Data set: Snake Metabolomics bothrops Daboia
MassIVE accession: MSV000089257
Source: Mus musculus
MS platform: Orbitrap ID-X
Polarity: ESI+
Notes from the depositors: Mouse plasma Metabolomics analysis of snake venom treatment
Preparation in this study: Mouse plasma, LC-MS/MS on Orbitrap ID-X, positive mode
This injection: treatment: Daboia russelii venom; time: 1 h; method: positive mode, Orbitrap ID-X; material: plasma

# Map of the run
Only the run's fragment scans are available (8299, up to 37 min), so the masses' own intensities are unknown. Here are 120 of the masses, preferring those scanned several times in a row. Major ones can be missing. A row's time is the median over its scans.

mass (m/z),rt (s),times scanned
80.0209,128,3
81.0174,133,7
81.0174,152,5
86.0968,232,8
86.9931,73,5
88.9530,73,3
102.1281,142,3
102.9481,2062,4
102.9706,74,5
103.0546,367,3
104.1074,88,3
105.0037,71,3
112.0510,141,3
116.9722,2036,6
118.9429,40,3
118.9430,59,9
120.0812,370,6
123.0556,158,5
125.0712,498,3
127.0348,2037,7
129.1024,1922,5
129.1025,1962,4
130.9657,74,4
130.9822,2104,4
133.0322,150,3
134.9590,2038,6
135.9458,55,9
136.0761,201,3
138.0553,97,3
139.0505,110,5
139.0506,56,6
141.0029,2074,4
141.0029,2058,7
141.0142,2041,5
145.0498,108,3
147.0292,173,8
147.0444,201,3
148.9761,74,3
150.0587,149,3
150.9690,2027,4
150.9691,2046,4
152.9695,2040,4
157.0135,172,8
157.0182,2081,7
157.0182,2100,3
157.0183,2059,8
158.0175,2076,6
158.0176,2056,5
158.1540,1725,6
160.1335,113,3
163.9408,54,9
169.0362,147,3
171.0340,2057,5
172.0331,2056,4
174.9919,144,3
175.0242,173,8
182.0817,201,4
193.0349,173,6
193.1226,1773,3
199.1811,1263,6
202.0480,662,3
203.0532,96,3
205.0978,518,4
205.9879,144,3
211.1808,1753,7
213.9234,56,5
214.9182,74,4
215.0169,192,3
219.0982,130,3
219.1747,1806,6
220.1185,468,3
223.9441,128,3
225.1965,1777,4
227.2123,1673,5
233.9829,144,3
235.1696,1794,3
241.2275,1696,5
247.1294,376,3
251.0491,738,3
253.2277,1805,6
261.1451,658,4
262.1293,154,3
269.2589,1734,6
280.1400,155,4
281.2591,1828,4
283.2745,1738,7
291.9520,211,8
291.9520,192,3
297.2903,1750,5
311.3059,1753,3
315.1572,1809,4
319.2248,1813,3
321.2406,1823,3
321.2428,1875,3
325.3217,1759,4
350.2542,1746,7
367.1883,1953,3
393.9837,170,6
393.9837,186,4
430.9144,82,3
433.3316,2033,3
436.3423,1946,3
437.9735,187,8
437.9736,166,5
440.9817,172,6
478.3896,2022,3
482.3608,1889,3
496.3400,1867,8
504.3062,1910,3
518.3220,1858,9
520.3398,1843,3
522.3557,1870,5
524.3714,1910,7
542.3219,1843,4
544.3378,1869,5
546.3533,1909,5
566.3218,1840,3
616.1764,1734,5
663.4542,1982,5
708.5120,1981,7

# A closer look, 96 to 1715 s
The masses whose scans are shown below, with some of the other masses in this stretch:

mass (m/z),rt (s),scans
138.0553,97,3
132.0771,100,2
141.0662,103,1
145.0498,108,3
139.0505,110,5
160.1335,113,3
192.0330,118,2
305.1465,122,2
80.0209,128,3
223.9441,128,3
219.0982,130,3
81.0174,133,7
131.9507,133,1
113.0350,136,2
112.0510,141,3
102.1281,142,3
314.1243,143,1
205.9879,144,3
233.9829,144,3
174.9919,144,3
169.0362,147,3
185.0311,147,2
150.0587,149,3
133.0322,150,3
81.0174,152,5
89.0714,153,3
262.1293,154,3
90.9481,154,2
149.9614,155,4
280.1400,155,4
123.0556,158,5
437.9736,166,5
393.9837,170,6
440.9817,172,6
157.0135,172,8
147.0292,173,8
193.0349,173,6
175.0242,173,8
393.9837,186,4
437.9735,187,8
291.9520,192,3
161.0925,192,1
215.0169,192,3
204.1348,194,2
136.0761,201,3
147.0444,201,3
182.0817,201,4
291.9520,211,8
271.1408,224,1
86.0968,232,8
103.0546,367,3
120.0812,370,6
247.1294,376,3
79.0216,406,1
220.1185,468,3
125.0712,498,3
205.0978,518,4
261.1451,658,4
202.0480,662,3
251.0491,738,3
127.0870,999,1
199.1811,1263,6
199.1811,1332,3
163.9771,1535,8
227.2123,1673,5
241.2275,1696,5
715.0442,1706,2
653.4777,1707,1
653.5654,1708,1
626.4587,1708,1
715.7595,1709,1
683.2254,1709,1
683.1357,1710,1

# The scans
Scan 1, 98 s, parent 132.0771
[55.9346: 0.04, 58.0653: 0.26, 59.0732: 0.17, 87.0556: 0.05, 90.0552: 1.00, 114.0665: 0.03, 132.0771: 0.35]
C4H9N3O2, [M+H]+: Creatine or an isomer (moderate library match). N=C(N)N(C)CC(=O)O. Compound class: Organic acids and derivatives / Carboxylic acids and derivatives.
Peak assignments:
  132.0771 C4H10N3O2+ precursor
  114.0665 C4H8N3O+ (loss of H2O)
  90.0552 C3H8NO2+ (loss of CH2N2)
  87.0556 C3H7N2O+ (loss of CH3NO)

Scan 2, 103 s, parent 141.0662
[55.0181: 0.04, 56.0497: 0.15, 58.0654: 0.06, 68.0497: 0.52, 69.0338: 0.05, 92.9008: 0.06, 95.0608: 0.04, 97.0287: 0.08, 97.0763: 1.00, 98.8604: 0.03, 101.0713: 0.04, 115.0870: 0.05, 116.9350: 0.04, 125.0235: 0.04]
Likely formula C6H8N2O2 ([M+H]+, ion C6H9N2O2+). (p = 0.87).
Peak assignments:
  97.0763 C5H9N2+ (loss of CO2)
  97.0287 C5H5O2+ (loss of CH4N2)
  95.0608 C5H7N2+ (loss of CH2O2)
  69.0338 C4H5O+ (loss of C2H4N2O)
  68.0497 C4H6N+ (loss of C2H3NO2)
  58.0654 C3H8N+ (loss of C3HNO2)
  56.0497 C3H6N+ (loss of C3H3NO2)
  55.0181 C3H3O+ (loss of C3H6N2O)

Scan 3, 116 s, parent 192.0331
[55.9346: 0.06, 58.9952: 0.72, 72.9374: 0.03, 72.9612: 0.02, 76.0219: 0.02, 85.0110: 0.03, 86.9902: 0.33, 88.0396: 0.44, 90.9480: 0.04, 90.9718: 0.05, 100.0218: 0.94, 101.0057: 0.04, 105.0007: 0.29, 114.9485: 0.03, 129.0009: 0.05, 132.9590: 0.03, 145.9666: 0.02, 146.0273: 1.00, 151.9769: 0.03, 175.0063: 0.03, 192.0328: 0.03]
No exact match. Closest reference: a known compound, O=C(O)CC(NCCS)C(=O)O ([M+H]+ 194.0482), shifted by -2.0157 (-H2). So [M+H]+ of C6H9NO4S. Likely change: two fewer hydrogens (one more ring or double bond). The scaffold is a hypothesis.
Peak assignments:
  192.0328 C6H10NO4S+ precursor
  146.0273 C5H8NO2S+ (loss of CH2O2)
  129.0009 C5H5O2S+ (loss of CH5NO2)
  105.0007 C3H5O2S+ (loss of C3H5NO2)
  100.0218 C4H6NS+ (loss of C2H4O4)
  88.0396 C3H6NO2+ (loss of C3H4O2S)
  86.9902 C3H3OS+ (loss of C3H7NO3)
  85.0110 C4H5S+ (loss of C2H5NO4)
  76.0219 C2H6NS+ (loss of C4H4O4)
  58.9952 C2H3S+ (loss of C4H7NO4)

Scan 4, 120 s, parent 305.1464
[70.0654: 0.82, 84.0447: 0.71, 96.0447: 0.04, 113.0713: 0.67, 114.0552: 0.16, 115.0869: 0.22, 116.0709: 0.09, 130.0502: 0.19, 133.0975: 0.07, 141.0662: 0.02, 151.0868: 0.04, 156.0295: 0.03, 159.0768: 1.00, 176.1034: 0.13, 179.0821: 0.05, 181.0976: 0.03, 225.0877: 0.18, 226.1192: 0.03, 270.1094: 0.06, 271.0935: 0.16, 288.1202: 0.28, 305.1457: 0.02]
[M+H]+ of C11H20N4O6, probably gamma-glutamylcitrulline, NC(=O)NCCCC(NC(=O)CCC(N)C(=O)O)C(=O)O. (p = 0.77). Class: Carboxylic acids and derivatives.
Peak assignments:
  305.1457 C11H21N4O6+ precursor
  288.1202 C11H18N3O6+ (loss of NH3)
  270.1094 C11H16N3O5+ (loss of H2O + NH3)
  225.0877 C10H13N2O4+
  179.0821 C9H11N2O2+
  176.1034 C6H14N3O3+ from *NC(CCCNC(N)=O)C(=O)O
  159.0768 C6H11N2O3+ from *C(CCCNC(N)=O)C(=O)O
  133.0975 C5H13N2O2+ (loss of C6H8N2O4)
  130.0502 C5H8NO3+ from *C(=O)CCC(N)C(=O)O
  116.0709 C5H10NO2+ (loss of C6H11N3O4)
  115.0869 C5H11N2O+ (loss of C6H10N2O5)
  114.0552 C5H8NO2+ (loss of C6H13N3O4)
  113.0713 C5H9N2O+ (loss of C6H12N2O5)
  96.0447 C5H6NO+
  84.0447 C4H6NO+
  70.0654 C4H8N+
Chance of each structure for C11H20N4O6 [M+H]+:
  gamma-glutamylcitrulline, NC(=O)NCCCC(NC(=O)CCC(N)C(=O)O)C(=O)O (0.77)
  not listed (0.23)

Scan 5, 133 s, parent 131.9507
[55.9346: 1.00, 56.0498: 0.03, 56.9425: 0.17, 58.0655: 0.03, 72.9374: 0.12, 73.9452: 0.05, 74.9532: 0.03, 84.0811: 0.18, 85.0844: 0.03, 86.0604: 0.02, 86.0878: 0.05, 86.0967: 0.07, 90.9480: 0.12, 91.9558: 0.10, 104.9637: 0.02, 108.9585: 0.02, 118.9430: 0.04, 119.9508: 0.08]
Likely inorganic or metal-containing ion. (p = 0.80)

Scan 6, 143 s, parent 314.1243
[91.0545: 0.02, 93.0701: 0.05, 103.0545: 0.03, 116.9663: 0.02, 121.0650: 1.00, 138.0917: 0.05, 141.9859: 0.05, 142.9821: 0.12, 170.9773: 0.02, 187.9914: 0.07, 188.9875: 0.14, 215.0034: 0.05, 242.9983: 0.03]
Tentative formulas, best first: C14H20NO7+, score 0.29. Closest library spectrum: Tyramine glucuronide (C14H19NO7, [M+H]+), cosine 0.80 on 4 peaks; too weak to name it.

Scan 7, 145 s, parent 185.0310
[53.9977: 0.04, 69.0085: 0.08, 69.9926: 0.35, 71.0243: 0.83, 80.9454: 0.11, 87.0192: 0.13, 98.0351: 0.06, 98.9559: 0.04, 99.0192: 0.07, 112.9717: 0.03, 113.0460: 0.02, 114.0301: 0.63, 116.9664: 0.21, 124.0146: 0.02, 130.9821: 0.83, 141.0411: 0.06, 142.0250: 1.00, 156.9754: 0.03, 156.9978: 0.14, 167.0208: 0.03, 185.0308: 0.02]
Likely formula C5H4N4O4 ([M+H]+, ion C5H5N4O4+). (p = 0.97).
Peak assignments:
  185.0308 C5H5N4O4+ precursor
  142.0250 C4H4N3O3+ (loss of HNCO)
  141.0411 C4H5N4O2+ (loss of CO2)
  114.0301 C3H4N3O2+ (loss of C2HNO2)
  99.0192 C3H3N2O2+ (loss of C2H2N2O2)
  98.0351 C3H4N3O+ (loss of C2HNO3)
  87.0192 C2H3N2O2+ (loss of C3H2N2O2)
  71.0243 C2H3N2O+ (loss of C3H2N2O3)
  69.9926 C2NO2+ (loss of C3H5N3O2)
  69.0085 C2HN2O+ (loss of C3H4N2O3)
Chance of each structure for C5H4N4O4 [M+H]+:
  5-Hydroxyisourate, O=C1N=C(O)C2(O)NC(O)=NC2=N1 (0.50)
  1,3,6,8-Tetraazaspiro[4.4]nonane-2,4,7,9-tetrone, O=C1NC(=O)C2(N1)NC(=O)NC2=O (0.15)
  4-hydroxy-3,9-dihydropurine-2,6,8-trione, O=C1N=C2C(=O)NC(=O)NC2(O)N1 (0.05)
  7-hydroxy-3,9-dihydropurine-2,6,8-trione, O=c1[nH]c(=O)c2c([nH]1)[nH]c(=O)n2O (0.03)
  not listed (0.27)

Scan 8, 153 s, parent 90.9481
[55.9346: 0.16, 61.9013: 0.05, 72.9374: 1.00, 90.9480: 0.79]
Likely inorganic or metal-containing ion. (p = 0.80)

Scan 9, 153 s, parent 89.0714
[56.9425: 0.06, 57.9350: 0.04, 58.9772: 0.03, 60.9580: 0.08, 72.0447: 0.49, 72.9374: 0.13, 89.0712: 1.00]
Likely formula C3H8N2O ([M+H]+, ion C3H9N2O+). (p = 0.82).
Peak assignments:
  89.0712 C3H9N2O+ precursor
  72.0447 C3H6NO+ (loss of NH3)
Chance of each structure for C3H8N2O [M+H]+:
  1,1-Dimethylurea, CN(C)C(N)=O (0.15)
  ethylurea, CCNC(N)=O (0.08)
  alaninamide, CC(N)C(N)=O (0.06)
  beta-alaninamide, NCCC(N)=O (0.05)
  not listed (0.66)

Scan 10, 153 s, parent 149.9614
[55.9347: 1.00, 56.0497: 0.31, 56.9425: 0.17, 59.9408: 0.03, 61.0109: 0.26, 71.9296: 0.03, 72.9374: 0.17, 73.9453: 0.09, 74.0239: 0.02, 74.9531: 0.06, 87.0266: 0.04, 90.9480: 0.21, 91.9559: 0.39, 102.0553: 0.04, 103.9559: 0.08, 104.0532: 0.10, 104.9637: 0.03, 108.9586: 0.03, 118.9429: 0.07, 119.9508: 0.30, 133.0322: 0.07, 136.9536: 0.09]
Likely inorganic or metal-containing ion. (p = 0.80)

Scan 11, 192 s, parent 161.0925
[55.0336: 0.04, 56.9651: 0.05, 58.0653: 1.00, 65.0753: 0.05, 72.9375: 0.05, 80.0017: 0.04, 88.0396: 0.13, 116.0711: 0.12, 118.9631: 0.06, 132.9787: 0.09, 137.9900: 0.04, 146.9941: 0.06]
Likely formula C6H12N2O3 ([M+H]+, ion C6H13N2O3+). (p = 0.96). Class: Carboxylic acids and derivatives.
Peak assignments:
  116.0711 C5H10NO2+ (loss of CH3NO)
  88.0396 C3H6NO2+ (loss of C3H7NO)
  58.0653 C3H8N+ (loss of C3H5NO3)

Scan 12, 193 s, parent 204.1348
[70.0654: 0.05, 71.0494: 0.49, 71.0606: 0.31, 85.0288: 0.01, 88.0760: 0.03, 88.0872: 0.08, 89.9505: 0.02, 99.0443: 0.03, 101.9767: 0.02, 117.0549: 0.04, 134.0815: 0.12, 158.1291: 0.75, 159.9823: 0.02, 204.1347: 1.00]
Likely formula C8H17N3O3 ([M+H]+, ion C8H18N3O3+). (p = 0.97). Class: Carboxylic acids and derivatives.
Peak assignments:
  204.1347 C8H18N3O3+ precursor
  158.1291 C7H16N3O+ (loss of CH2O2)
  134.0815 C5H12NO3+ (loss of C3H6N2)
  117.0549 C5H9O3+ (loss of C3H9N3)
  99.0443 C5H7O2+ (loss of C3H11N3O)
  88.0872 C3H10N3+ (loss of C5H8O3)
  71.0606 C3H7N2+ (loss of C5H11NO3)
  71.0494 C4H7O+ (loss of C4H11N3O2)
  70.0654 C4H8N+ (loss of C4H10N2O3)

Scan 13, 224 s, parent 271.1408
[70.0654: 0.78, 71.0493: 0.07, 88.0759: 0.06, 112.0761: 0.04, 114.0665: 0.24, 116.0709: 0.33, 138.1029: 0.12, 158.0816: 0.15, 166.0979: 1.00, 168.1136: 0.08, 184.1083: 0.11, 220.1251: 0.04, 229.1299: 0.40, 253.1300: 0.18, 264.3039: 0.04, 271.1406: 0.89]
Likely formula C11H18N4O4 ([M+H]+, ion C11H19N4O4+). (p = 0.97). Class: Carboxylic acids and derivatives.
Peak assignments:
  271.1406 C11H19N4O4+ precursor
  253.1300 C11H17N4O3+ (loss of H2O)
  229.1299 C9H17N4O3+ (loss of C2H2O)
  184.1083 C8H14N3O2+ (loss of C3H5NO2)
  168.1136 C8H14N3O+ (loss of C3H5NO3)
  166.0979 C8H12N3O+ (loss of C3H7NO3)
  158.0816 C7H12NO3+ (loss of C4H7N3O)
  138.1029 C7H12N3+ (loss of C4H7NO4)
  116.0709 C5H10NO2+ (loss of C6H9N3O2)
  114.0665 C4H8N3O+ (loss of C7H11NO3)
  112.0761 C6H10NO+ (loss of C5H9N3O3)
  88.0759 C4H10NO+ (loss of C7H9N3O3)
  71.0493 C4H7O+
  70.0654 C4H8N+
Chance of each structure for C11H18N4O4 [M+H]+:
  CC(=O)NC(CCCN=C1NC(=O)C(C)N1)C(=O)O (in silico) (0.20)
  not listed (0.80)

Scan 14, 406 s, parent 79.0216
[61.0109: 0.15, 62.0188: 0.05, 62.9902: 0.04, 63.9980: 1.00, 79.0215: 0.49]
[M+H]+ of C2H6OS; probably Dimethyl sulfoxide, C[S+](C)[O-] or a near isomer. (p = 0.78).
Peak assignments:
  79.0215 C2H7OS+ precursor
  61.0109 C2H5S+ (loss of H2O)
Chance of each structure for C2H6OS [M+H]+:
  Dimethyl sulfoxide, C[S+](C)[O-] (0.39)
  not listed (0.61)

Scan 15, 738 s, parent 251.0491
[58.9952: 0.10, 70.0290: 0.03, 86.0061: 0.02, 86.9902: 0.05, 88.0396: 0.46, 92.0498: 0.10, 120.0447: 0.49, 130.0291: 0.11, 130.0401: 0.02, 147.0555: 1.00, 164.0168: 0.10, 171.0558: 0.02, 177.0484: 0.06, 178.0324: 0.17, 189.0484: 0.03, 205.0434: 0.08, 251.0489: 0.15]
Likely formula C11H10N2O3S ([M+H]+, ion C11H11N2O3S+). (p = 0.99).
Peak assignments:
  251.0489 C11H11N2O3S+ precursor
  205.0434 C10H9N2OS+ (loss of CH2O2)
  178.0324 C9H8NOS+ (loss of C2H3NO2)
  177.0484 C9H9N2S+ (loss of C2H2O3)
  164.0168 C8H6NOS+ (loss of C3H5NO2)
  147.0555 C8H7N2O+ (loss of C3H4O2S)
  120.0447 C7H6NO+ (loss of C4H5NO2S)
  92.0498 C6H6N+ (loss of C5H5NO3S)
  88.0396 C3H6NO2+ (loss of C8H5NOS)
  86.9902 C3H3OS+ (loss of C8H8N2O2)
  58.9952 C2H3S+ (loss of C9H8N2O3)
Chance of each structure for C11H10N2O3S [M+H]+:
  O=C(O)C1CSC2(N1)C(=O)Nc1ccccc12 (0.26)
  O=C(O)C1CSC2Nc3ccccc3C(=O)N21 (in silico) (0.09)
  not listed (0.65)

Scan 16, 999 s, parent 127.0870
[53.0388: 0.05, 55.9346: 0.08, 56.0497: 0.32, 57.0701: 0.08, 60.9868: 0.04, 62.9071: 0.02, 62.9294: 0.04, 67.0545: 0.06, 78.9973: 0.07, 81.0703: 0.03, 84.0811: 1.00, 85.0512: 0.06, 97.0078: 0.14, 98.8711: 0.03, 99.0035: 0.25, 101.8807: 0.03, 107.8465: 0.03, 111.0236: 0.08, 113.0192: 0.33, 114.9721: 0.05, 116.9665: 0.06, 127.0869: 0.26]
Likely formula C6H10N2O ([M+H]+, ion C6H11N2O+). (p = 0.77).
Peak assignments:
  127.0869 C6H11N2O+ precursor
  84.0811 C5H10N+ (loss of HNCO)
  67.0545 C5H7+ (loss of CH4N2O)
  57.0701 C4H9+ (loss of C2H2N2O)
  56.0497 C3H6N+ (loss of C3H5NO)
  53.0388 C4H5+ (loss of C2H6N2O)
Chance of each structure for C6H10N2O [M+H]+:
  C=CC1NC(=O)NC1C (in silico) (0.14)
  4-ethyl-5,6-dihydro-1H-pyrimidin-2-one, CCC1=NC(=O)NCC1 (0.11)
  5-ethyl-3,4-dihydro-1H-pyrimidin-2-one, CCC1=CNC(=O)NC1 (0.06)
  5,6-dimethyl-3,4-dihydro-1H-pyrimidin-2-one, CC1=C(C)NC(=O)NC1 (0.04)
  3,3a,4,5,6,6a-hexahydro-1H-cyclopenta[d]imidazol-2-one, O=C1NC2CCCC2N1 (0.03)
  not listed (0.62)

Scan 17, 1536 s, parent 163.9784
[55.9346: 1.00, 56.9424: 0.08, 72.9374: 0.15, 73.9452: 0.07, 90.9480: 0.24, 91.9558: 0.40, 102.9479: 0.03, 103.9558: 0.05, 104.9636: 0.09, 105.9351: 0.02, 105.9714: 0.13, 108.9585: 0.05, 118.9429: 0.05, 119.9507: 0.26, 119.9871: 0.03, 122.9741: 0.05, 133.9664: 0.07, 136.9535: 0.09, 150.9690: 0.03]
Likely inorganic or metal-containing ion. (p = 0.80)

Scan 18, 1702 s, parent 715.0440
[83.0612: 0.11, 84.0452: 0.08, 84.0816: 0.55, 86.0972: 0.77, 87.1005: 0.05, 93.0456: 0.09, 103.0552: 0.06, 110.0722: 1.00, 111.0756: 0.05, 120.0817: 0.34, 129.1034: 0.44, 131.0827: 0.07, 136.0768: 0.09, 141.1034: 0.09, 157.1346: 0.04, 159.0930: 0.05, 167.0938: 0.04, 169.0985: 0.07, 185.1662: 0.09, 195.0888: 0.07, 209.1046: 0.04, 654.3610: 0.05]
No annotation.

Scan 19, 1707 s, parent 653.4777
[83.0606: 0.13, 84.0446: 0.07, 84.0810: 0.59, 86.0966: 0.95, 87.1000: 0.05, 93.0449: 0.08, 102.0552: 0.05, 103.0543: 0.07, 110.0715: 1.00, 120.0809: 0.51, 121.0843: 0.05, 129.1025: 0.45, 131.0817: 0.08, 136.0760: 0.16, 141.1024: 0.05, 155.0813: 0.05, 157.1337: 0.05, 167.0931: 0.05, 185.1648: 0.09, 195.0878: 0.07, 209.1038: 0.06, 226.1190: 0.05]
Not annotated.

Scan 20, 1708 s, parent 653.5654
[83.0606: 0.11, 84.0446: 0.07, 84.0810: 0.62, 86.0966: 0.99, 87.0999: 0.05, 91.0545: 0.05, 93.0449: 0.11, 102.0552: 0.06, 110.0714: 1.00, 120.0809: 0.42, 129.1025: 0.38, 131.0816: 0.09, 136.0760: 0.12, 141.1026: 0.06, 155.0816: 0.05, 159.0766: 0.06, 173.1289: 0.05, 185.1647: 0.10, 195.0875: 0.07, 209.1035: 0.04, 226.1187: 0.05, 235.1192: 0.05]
Unknown.

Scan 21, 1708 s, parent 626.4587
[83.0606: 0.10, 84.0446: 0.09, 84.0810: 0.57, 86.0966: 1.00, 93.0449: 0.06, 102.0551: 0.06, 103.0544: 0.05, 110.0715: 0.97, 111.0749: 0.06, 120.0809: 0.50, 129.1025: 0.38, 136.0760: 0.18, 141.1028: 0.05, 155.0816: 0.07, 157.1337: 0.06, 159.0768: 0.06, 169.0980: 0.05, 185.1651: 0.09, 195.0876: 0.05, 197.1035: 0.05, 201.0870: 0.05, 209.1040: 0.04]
Not annotated.

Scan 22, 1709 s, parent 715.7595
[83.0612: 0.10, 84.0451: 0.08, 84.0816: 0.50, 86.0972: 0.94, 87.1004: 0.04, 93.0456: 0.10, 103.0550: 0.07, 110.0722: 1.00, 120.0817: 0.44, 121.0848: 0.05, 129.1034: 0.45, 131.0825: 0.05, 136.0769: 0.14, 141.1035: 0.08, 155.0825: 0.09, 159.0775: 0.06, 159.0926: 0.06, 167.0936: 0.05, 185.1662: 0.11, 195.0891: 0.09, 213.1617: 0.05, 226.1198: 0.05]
No confident match or formula.

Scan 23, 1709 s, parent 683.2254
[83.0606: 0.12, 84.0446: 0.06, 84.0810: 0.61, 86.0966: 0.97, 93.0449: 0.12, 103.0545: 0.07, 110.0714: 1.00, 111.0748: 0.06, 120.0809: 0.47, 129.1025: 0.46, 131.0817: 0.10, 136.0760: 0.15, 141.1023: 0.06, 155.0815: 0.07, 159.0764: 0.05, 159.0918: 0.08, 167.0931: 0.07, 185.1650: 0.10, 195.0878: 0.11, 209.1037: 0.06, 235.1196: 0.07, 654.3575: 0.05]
Formula C25H38N4O18 ([M+H]+), rings plus double bonds: 9. No structure assigned.
Peak assignments:
  235.1196 C11H15N4O2+
  209.1037 C9H13N4O2+
  185.1650 C10H21N2O+
  167.0931 C7H11N4O+
  159.0918 C10H11N2+
  159.0764 C6H11N2O3+
  155.0815 C7H11N2O2+
  141.1023 C7H13N2O+
  136.0760 C8H10NO+
  131.0817 C5H11N2O2+
  129.1025 C6H13N2O+
  120.0809 C8H10N+
  110.0714 C5H8N3+
  103.0545 C8H7+
  93.0449 C5H5N2+
  86.0966 C5H12N+
  84.0810 C5H10N+
  84.0446 C4H6NO+
  83.0606 C4H7N2+

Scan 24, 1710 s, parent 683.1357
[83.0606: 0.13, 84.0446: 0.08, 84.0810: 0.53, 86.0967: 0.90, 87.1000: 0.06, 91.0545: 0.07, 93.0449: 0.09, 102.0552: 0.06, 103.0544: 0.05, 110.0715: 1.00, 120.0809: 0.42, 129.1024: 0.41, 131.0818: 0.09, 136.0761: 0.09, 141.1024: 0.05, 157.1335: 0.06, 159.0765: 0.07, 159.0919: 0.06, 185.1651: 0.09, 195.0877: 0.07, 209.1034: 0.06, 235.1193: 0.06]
Not annotated.

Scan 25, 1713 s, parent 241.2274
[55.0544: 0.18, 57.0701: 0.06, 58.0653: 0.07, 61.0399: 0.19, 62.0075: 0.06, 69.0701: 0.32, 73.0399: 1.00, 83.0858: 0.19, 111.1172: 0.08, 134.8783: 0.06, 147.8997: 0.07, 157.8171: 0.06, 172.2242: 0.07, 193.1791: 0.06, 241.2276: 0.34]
Likely formula C14H28N2O ([M+H]+, ion C14H29N2O+). (p = 0.82).
Peak assignments:
  241.2276 C14H29N2O+ precursor
  111.1172 C8H15+ (loss of C6H14N2O)
  83.0858 C6H11+ (loss of C8H18N2O)
  73.0399 C2H5N2O+ (loss of C12H24)
  69.0701 C5H9+ (loss of C9H20N2O)
  58.0653 C3H8N+ (loss of C11H21NO)
  57.0701 C4H9+ (loss of C10H20N2O)
  55.0544 C4H7+ (loss of C10H22N2O)

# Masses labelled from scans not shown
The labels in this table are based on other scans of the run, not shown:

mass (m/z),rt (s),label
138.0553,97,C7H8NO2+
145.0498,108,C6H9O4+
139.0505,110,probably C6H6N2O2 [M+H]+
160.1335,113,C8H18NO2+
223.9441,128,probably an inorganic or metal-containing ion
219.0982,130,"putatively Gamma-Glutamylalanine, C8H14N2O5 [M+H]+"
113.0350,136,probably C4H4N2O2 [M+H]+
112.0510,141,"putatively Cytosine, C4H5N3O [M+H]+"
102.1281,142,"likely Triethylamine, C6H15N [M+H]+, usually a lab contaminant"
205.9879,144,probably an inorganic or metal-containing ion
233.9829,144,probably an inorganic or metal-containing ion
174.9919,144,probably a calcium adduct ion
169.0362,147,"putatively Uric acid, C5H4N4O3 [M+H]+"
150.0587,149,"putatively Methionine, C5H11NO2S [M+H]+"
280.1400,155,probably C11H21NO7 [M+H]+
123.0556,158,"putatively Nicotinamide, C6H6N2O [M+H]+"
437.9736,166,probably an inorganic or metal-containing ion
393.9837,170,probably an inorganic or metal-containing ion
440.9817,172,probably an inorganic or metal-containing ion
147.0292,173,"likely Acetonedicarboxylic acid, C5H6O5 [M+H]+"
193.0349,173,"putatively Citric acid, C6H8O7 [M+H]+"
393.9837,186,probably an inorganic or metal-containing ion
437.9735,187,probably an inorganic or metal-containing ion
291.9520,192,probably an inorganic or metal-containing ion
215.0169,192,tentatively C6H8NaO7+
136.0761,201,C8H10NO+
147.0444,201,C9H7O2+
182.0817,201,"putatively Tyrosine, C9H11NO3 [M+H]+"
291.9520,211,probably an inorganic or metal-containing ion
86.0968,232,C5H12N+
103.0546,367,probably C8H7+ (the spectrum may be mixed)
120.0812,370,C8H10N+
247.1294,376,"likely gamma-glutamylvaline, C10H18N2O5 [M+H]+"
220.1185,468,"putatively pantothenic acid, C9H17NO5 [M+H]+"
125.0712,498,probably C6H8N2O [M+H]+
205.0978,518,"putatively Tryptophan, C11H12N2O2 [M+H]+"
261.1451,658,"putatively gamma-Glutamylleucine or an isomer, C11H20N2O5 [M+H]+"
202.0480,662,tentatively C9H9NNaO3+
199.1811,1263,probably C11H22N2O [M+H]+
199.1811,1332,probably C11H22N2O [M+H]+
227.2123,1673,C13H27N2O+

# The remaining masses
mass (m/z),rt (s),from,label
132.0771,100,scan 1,"tentatively Creatine or an isomer, C4H9N3O2 [M+H]+"
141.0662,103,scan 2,probably C6H8N2O2 [M+H]+
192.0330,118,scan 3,probably C6H9NO4S [M+H]+
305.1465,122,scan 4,"likely gamma-glutamylcitrulline, C11H20N4O6 [M+H]+"
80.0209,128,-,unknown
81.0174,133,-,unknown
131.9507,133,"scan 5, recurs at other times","probably an inorganic or metal-containing ion (perhaps background, or a peak's tail)"
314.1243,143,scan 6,unknown
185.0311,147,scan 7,probably C5H4N4O4 [M+H]+
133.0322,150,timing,probably [M+H-NH3]+ of the molecule that gives 150.0587 (putatively Methionine)
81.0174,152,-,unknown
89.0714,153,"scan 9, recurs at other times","probably C3H8N2O [M+H]+ (perhaps background, or a peak's tail)"
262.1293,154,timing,probably [M+H-H2O]+ of the molecule that gives 280.1400 (C11H21NO7)
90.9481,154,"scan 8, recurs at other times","probably an inorganic or metal-containing ion (perhaps background, or a peak's tail)"
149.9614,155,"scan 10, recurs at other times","probably an inorganic or metal-containing ion (perhaps background, or a peak's tail)"
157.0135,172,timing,probably [M+H-2H2O]+ of the molecule that gives 193.0349 (putatively Citric acid)
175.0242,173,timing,probably [M+H-H2O]+ of the molecule that gives 193.0349 (putatively Citric acid)
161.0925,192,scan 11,probably C6H12N2O3 [M+H]+
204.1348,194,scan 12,probably C8H17N3O3 [M+H]+
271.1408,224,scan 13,probably C11H18N4O4 [M+H]+
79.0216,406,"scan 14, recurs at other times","likely Dimethyl sulfoxide or an isomer, C2H6OS [M+H]+, usually a lab contaminant (perhaps background, or a peak's tail)"
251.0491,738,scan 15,probably C11H10N2O3S [M+H]+
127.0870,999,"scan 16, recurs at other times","probably C6H10N2O [M+H]+ (perhaps background, or a peak's tail)"
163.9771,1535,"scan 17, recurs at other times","probably an inorganic or metal-containing ion (perhaps background, or a peak's tail)"
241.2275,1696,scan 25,probably C14H28N2O [M+H]+
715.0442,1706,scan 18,unknown
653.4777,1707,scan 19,unknown
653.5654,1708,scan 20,unknown
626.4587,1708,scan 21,unknown
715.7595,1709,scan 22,unknown
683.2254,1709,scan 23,probably C25H38N4O18 [M+H]+
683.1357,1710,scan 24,unknown

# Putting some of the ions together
- At 149 s, 2 masses probably come from one molecule, putatively Methionine (C5H11NO2S): 150.0587 [M+H]+ and 133.0322 [M+H-NH3]+.
- At 155 s, 2 masses probably come from one molecule, C11H21NO7: 280.1400 [M+H]+ and 262.1293 [M+H-H2O]+.
- At 173 s, 3 masses probably come from one molecule, putatively Citric acid (C6H8O7): 193.0349 [M+H]+, 175.0242 [M+H-H2O]+ and 157.0135 [M+H-2H2O]+.